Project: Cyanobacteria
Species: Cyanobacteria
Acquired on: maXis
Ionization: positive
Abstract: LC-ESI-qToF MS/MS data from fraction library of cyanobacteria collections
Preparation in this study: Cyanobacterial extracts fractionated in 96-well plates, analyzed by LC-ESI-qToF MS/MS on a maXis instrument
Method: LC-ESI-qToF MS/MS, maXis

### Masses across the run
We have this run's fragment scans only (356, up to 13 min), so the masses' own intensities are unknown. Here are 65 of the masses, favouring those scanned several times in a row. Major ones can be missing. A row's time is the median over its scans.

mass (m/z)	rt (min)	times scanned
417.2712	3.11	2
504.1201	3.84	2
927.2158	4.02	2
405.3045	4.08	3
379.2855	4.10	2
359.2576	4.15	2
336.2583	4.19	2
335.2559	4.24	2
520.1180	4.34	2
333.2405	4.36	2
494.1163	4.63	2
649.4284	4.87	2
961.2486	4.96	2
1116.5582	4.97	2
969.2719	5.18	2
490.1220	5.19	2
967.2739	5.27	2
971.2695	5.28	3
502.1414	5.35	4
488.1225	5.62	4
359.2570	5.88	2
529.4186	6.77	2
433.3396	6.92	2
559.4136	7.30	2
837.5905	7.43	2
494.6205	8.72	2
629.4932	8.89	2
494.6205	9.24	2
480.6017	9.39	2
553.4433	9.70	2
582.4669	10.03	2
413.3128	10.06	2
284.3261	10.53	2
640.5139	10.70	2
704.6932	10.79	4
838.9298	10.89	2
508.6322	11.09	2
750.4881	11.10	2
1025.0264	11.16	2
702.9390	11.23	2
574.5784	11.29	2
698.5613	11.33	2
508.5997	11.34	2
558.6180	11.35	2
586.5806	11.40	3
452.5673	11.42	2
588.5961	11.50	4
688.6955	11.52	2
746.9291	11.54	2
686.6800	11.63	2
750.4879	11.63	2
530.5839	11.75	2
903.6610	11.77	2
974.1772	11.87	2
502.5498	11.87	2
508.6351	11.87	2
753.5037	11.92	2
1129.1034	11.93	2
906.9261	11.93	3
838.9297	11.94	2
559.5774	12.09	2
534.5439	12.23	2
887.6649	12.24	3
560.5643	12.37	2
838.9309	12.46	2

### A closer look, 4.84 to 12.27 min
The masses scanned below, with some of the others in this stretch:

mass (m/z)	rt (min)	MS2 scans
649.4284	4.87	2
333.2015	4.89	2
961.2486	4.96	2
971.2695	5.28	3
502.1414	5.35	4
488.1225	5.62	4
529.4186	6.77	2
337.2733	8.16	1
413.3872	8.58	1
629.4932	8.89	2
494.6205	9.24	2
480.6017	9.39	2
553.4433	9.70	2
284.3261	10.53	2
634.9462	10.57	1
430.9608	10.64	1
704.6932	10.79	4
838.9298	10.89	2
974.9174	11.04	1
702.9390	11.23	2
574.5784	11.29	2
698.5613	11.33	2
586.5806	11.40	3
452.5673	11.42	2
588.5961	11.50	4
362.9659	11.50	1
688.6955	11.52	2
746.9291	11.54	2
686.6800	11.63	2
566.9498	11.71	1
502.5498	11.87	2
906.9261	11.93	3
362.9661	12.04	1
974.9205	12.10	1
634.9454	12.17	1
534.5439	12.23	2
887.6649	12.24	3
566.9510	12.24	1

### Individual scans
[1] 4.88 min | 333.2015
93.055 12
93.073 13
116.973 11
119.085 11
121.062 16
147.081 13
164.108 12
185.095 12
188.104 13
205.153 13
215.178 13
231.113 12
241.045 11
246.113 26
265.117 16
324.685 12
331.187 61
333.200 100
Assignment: Tentative composition C18H30NaO4+. This scan alone may not settle the call.

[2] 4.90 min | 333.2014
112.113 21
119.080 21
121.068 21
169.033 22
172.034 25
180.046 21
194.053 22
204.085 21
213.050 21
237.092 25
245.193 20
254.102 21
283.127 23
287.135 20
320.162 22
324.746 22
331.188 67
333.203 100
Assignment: Tentative composition C18H30NaO4+. This scan alone may not settle the call.

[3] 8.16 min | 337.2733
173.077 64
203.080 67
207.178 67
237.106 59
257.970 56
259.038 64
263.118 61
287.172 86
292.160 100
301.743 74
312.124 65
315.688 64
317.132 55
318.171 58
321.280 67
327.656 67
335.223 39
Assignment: Tentative composition C21H37O3+. This scan alone may not settle the call.

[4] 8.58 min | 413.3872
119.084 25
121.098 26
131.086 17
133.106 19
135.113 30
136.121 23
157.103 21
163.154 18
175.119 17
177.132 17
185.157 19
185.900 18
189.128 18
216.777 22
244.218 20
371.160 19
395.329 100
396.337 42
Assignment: Tentative composition C28H49N2+.

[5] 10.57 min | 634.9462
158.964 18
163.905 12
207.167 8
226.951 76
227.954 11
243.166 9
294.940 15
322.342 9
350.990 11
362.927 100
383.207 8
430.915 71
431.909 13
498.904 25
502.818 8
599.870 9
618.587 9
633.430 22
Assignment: Reads as inorganic or metal-containing ion.

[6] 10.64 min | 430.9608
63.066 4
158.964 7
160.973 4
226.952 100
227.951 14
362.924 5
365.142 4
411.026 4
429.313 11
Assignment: Reads as inorganic or metal-containing ion.

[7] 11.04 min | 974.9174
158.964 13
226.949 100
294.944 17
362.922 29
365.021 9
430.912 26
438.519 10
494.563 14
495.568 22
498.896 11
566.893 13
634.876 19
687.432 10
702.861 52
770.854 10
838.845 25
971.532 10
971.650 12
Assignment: Tentative composition C62H120NO6+. This scan alone may not settle the call. Some main peaks are unassigned, so the spectrum may be mixed.

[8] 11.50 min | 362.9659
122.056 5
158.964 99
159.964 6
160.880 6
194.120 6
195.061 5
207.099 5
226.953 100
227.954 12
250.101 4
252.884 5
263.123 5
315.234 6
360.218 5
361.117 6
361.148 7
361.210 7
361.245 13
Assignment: Reads as inorganic or metal-containing ion.

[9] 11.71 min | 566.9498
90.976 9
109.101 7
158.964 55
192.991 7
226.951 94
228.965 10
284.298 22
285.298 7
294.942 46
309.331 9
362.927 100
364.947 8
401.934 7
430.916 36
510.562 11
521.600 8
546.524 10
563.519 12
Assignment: Reads as inorganic or metal-containing ion. This scan alone may not settle the call.

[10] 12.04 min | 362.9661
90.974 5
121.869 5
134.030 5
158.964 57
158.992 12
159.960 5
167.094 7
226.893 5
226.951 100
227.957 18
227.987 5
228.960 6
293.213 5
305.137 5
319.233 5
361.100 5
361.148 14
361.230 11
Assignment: Reads as inorganic or metal-containing ion.

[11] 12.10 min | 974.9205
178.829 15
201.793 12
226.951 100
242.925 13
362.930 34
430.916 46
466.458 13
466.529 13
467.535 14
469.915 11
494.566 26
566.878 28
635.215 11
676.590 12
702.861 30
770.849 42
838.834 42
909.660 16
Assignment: Tentative composition C62H120NO6+. This scan alone may not settle the call. Some main peaks are unassigned, so the spectrum may be mixed.

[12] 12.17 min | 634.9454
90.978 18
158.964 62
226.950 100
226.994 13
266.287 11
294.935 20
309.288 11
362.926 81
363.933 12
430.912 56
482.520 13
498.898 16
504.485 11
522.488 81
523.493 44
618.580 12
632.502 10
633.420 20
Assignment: Reads as inorganic or metal-containing ion. This scan alone may not settle the call.

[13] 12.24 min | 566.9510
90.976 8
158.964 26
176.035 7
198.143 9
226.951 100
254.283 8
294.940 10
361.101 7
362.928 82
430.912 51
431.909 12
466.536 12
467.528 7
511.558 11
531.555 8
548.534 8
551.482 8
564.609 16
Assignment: Reads as inorganic or metal-containing ion.

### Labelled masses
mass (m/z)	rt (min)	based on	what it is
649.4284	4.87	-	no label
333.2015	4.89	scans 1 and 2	tentatively C18H30NaO4+
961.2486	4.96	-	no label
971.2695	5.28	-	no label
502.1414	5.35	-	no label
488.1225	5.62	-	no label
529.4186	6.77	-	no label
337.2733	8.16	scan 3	tentatively C21H37O3+
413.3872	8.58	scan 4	tentatively C28H49N2+
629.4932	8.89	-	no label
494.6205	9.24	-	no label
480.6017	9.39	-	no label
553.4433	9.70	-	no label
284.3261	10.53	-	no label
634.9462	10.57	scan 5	probably an inorganic or metal-containing ion
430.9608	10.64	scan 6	probably an inorganic or metal-containing ion
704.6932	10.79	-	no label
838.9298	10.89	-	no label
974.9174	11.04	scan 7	tentatively C62H120NO6+ (the spectrum may be mixed)
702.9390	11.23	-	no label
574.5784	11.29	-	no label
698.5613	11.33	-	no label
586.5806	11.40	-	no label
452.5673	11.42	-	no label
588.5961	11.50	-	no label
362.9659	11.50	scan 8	probably an inorganic or metal-containing ion
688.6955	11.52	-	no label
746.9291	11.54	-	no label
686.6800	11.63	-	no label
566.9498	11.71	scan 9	probably an inorganic or metal-containing ion
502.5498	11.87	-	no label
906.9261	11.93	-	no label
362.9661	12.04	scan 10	probably an inorganic or metal-containing ion
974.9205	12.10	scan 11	tentatively C62H120NO6+ (the spectrum may be mixed)
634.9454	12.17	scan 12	probably an inorganic or metal-containing ion
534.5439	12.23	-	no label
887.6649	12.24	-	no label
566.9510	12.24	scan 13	probably an inorganic or metal-containing ion